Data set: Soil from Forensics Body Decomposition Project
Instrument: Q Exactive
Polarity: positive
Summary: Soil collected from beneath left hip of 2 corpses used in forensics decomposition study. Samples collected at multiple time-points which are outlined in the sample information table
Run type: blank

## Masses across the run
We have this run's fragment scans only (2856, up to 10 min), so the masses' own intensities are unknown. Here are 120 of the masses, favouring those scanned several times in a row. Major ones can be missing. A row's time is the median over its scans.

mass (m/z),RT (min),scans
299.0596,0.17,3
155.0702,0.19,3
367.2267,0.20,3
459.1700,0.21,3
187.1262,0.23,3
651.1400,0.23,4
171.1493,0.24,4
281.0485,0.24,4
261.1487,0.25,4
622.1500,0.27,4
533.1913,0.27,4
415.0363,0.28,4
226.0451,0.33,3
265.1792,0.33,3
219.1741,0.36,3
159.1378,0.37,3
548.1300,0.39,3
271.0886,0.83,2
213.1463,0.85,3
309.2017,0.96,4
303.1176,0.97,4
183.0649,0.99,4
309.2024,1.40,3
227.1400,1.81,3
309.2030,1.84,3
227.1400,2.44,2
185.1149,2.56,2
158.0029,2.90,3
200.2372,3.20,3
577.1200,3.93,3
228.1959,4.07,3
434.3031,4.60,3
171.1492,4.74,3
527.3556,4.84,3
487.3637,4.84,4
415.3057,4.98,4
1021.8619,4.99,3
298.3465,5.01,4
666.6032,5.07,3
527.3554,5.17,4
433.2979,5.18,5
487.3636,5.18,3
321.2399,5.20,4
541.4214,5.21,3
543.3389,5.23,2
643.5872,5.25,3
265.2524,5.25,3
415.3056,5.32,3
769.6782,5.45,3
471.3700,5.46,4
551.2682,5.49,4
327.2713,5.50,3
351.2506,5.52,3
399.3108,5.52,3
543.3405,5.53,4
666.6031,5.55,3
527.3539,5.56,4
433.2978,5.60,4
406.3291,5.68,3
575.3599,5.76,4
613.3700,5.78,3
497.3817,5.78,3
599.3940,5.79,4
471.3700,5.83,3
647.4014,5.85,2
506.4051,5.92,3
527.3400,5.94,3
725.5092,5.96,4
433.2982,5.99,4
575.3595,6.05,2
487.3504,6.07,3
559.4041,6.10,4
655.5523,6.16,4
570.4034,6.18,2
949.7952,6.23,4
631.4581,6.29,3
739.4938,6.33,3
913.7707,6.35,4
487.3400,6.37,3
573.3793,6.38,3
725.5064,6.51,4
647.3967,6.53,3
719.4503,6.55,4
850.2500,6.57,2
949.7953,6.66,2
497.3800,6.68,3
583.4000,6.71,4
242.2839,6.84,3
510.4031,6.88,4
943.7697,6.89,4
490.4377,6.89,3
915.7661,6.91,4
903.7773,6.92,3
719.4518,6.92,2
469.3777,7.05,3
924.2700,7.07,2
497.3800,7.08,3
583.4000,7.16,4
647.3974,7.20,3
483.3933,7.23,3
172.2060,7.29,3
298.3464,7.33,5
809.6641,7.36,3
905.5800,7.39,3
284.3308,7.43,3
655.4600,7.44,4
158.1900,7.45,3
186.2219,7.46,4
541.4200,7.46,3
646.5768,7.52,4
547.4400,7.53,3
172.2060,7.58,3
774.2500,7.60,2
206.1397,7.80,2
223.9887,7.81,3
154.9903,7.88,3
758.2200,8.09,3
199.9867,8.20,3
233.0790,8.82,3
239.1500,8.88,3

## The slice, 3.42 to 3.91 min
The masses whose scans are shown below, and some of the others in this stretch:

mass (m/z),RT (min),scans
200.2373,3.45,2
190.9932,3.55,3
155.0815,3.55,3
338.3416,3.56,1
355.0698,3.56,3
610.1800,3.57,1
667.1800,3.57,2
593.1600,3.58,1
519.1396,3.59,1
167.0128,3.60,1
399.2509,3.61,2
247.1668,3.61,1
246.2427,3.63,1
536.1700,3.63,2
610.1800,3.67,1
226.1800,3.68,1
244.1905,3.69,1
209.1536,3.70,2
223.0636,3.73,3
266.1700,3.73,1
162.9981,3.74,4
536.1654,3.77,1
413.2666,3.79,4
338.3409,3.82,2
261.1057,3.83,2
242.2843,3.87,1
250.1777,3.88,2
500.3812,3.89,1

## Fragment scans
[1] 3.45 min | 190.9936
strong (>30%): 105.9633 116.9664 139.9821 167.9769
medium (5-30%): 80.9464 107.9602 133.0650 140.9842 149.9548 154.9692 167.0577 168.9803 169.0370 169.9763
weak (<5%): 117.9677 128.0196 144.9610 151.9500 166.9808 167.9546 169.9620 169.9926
Reads as inorganic or metal-containing ion. (p = 0.80)

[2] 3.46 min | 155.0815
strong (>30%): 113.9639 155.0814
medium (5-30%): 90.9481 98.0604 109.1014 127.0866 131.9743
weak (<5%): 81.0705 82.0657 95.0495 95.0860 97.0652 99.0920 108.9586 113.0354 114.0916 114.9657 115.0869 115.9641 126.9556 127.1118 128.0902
Best ion formula, uncertain: C7H11N2O2+.

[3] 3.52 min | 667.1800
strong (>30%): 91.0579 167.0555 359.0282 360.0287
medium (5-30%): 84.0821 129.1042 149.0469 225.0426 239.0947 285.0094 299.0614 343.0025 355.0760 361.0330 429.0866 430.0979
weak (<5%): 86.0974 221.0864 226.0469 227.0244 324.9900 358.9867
Reads as siloxane background ion. (p = 0.95)

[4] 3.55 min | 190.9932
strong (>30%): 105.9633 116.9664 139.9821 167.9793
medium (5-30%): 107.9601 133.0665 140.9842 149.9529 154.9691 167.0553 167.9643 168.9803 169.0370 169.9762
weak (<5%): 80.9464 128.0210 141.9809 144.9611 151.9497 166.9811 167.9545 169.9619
Reads as inorganic or metal-containing ion. (p = 0.80)

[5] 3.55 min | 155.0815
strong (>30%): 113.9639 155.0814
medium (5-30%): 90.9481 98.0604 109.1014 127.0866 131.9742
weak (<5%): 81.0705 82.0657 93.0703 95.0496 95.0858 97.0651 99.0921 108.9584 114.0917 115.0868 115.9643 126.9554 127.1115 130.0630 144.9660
Best ion formula, uncertain: C7H11N2O2+.

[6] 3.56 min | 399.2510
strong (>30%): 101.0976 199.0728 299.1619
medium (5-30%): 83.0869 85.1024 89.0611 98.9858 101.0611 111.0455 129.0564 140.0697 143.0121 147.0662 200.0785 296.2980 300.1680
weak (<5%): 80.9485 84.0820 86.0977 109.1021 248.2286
Likely Tri(butoxyethyl)phosphate, CCCCOCCOP(=O)(OCCOCCCC)OCCOCCCC (C18H39O7P, [M+H]+). (p = 0.85). Class: Organic phosphoric acids and derivatives. A better scan would help confirm this.
Annotated peaks:
147.0662 C6H11O4+
199.0728 C6H16O5P+
299.1619 C12H28O6P+
Candidates for C18H39O7P [M+H]+, with the chance of each:
Tri(butoxyethyl)phosphate, CCCCOCCOP(=O)(OCCOCCCC)OCCOCCCC, p=0.85
other, p=0.15

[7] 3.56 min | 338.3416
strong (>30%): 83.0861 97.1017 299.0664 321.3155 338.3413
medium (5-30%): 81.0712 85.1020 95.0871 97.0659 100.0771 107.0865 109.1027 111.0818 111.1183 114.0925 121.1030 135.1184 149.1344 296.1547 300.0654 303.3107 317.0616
Best ion formula, uncertain: C22H44NO+. The call may need more than this one scan.

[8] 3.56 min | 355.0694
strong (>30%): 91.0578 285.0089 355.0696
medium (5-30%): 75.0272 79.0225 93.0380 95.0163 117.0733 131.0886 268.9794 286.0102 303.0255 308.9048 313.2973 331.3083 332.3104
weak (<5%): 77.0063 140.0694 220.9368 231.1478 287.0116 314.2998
Reads as siloxane background ion. A better scan would help confirm this. (p = 0.93)

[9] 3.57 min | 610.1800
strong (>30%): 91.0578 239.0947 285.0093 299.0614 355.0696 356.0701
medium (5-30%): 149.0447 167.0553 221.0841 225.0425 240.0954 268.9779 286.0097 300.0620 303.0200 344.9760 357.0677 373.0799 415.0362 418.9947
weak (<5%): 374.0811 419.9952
Reads as siloxane background ion. (p = 0.95)

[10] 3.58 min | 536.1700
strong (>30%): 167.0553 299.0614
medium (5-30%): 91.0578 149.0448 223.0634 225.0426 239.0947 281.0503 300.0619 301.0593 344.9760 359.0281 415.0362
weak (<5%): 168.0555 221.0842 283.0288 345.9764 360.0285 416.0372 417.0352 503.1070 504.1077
Reads as siloxane background ion. (p = 0.95)

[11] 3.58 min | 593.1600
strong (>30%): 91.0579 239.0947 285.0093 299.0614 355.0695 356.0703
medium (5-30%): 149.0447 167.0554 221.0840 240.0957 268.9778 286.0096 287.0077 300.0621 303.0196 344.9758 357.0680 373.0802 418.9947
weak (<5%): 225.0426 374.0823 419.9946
Reads as siloxane background ion. (p = 0.95)

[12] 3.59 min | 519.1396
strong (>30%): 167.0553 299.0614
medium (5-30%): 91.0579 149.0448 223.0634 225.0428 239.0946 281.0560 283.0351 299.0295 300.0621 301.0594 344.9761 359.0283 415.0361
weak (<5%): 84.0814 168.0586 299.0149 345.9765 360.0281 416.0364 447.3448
Reads as siloxane background ion. (p = 0.95)

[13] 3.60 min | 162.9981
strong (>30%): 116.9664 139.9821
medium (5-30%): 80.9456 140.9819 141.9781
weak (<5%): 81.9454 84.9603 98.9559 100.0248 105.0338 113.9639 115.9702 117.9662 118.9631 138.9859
Reads as inorganic or metal-containing ion. (p = 0.80)

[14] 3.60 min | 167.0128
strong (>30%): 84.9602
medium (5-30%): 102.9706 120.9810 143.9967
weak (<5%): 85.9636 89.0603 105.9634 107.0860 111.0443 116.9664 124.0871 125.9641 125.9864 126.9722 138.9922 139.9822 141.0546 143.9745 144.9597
Reads as inorganic or metal-containing ion. (p = 0.80)

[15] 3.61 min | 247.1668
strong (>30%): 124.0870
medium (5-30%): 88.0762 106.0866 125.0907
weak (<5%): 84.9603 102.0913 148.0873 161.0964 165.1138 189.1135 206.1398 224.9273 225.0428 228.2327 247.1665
Ion formula C12H19N6+; adduct and structure open. (p = 0.97).
Annotated peaks:
124.0870 C6H10N3+
247.1665 C12H19N6+ (precursor)

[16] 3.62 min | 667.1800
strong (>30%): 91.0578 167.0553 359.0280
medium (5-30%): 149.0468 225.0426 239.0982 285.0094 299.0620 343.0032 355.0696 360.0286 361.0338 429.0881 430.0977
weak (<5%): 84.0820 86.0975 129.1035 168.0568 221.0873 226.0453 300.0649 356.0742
Reads as siloxane background ion. (p = 0.95)

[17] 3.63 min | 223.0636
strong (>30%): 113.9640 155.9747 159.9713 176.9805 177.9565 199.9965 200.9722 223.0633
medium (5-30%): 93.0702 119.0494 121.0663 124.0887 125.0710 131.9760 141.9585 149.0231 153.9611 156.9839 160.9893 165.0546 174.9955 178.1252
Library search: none. No confident formula. Small ions: 93.0702 C7H9+.

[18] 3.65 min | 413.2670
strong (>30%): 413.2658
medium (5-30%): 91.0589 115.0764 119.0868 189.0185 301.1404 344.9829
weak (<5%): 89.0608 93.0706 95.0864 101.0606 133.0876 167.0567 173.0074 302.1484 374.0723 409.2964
Tentatively Diisooctyl phthalate, CC(C)CCCCCOC(=O)c1ccccc1C(=O)OCCCCCC(C)C or a related isomer (C24H38O4, [M+Na]+).

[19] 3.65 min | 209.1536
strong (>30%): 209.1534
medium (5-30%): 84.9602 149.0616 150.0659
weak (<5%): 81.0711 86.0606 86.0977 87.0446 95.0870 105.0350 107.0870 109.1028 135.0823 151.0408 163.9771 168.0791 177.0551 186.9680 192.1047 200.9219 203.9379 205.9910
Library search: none. No confident formula. Small ions: 87.0446 C4H7O2+.

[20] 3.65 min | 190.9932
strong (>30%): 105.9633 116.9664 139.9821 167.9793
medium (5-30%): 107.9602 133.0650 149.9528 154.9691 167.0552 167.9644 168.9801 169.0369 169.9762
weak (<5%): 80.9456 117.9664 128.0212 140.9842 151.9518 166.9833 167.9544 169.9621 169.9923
Reads as inorganic or metal-containing ion. (p = 0.80)

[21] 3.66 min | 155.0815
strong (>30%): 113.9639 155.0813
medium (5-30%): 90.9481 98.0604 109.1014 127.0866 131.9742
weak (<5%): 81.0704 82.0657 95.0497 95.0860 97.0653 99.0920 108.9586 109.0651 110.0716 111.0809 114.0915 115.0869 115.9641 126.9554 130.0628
Best ion formula, uncertain: C7H11N2O2+.

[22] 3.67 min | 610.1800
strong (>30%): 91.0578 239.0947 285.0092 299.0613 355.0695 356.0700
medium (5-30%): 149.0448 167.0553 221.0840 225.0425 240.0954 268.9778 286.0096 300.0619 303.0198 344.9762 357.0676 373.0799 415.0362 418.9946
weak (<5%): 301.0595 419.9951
Reads as siloxane background ion. (p = 0.95)

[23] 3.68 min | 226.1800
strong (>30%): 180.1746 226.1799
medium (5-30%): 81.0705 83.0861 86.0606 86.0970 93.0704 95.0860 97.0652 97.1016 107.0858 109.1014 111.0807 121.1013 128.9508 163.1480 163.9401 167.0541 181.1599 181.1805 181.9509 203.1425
Ion formula C13H24NO2+; adduct and structure open. (p = 1.00).
Annotated peaks:
81.0705 C6H9+
83.0861 C6H11+
86.0606 C4H8NO+
86.0970 C5H12N+
93.0704 C7H9+
95.0860 C7H11+
97.0652 C6H9O+
97.1016 C7H13+
107.0858 C8H11+
109.1014 C8H13+
111.0807 C7H11O+
121.1013 C9H13+
163.1480 C12H19+
180.1746 C12H22N+
181.1599 C12H21O+
226.1799 C13H24NO2+ (precursor)

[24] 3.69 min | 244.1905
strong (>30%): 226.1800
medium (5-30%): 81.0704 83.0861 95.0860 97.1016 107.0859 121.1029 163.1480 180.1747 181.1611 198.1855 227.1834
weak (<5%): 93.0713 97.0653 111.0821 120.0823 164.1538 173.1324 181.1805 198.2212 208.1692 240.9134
C13H26NO3+; most likely C13H25NO3 as [M+H]+. No structure assigned. (p = 0.97). Class: Fatty Acyls.
Annotated peaks:
81.0704 C6H9+
83.0861 C6H11+
95.0860 C7H11+
97.1016 C7H13+
107.0859 C8H11+
163.1480 C12H19+
173.1324 C13H17+
180.1747 C12H22N+
198.1855 C12H24NO+
208.1692 C13H22NO+
226.1800 C13H24NO2+
Candidates for C13H25NO3 [M+H]+, with the chance of each:
13-amino-13-oxotridecanoic acid, NC(=O)CCCCCCCCCCCC(=O)O (in silico), p=0.21
other, p=0.79

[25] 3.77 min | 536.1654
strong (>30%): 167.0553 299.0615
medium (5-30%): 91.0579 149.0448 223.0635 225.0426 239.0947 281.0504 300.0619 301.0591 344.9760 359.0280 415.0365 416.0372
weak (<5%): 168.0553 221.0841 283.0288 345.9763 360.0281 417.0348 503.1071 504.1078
Reads as siloxane background ion. (p = 0.95)

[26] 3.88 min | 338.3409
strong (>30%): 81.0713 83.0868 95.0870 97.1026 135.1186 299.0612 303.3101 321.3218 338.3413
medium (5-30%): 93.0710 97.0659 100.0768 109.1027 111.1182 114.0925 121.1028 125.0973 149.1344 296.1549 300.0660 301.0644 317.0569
Ion formula C22H44NO+; adduct and structure open.

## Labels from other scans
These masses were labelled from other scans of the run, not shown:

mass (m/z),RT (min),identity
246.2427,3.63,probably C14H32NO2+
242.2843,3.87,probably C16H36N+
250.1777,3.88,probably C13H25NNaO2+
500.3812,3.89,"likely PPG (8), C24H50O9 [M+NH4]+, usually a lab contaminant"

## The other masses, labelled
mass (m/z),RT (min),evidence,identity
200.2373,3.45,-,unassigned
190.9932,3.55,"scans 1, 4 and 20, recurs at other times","probably an inorganic or metal-containing ion (perhaps background, or a peak's tail)"
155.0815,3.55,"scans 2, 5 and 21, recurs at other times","tentatively C7H11N2O2+ (perhaps background, or a peak's tail)"
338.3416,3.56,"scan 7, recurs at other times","tentatively C22H44NO+ (perhaps background, or a peak's tail)"
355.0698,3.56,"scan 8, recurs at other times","probably a siloxane background ion (perhaps background, or a peak's tail)"
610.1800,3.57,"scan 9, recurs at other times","probably a siloxane background ion (perhaps background, or a peak's tail)"
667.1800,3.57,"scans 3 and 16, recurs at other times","probably a siloxane background ion (perhaps background, or a peak's tail)"
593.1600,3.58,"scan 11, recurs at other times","probably a siloxane background ion (perhaps background, or a peak's tail)"
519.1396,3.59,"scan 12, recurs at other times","probably a siloxane background ion (perhaps background, or a peak's tail)"
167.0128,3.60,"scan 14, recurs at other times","probably an inorganic or metal-containing ion (perhaps background, or a peak's tail)"
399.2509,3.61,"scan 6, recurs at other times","likely Tri(butoxyethyl)phosphate, C18H39O7P [M+H]+, usually a lab contaminant (perhaps background, or a peak's tail)"
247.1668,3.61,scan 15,C12H19N6+
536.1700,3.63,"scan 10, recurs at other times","probably a siloxane background ion (perhaps background, or a peak's tail)"
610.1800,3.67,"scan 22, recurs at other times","probably a siloxane background ion (perhaps background, or a peak's tail)"
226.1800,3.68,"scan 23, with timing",probably [M+H-H2O]+ of the molecule that gives 244.1905 (C13H25NO3)
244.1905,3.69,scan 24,probably C13H25NO3 [M+H]+
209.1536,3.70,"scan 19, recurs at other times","unassigned (perhaps background, or a peak's tail)"
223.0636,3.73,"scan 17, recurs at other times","unassigned (perhaps background, or a peak's tail)"
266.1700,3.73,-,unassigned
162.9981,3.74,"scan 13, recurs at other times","probably an inorganic or metal-containing ion (perhaps background, or a peak's tail)"
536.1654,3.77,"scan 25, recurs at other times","probably a siloxane background ion (perhaps background, or a peak's tail)"
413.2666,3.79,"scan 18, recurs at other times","tentatively Diisooctyl phthalate or an isomer, C24H38O4 [M+Na]+, usually a lab contaminant (perhaps background, or a peak's tail)"
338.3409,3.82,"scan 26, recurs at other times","probably C22H44NO+ (perhaps background, or a peak's tail)"
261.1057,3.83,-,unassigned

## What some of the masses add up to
- At 3.69 min, 2 masses probably come from one molecule, C13H25NO3: 244.1905 [M+H]+ and 226.1800 [M+H-H2O]+.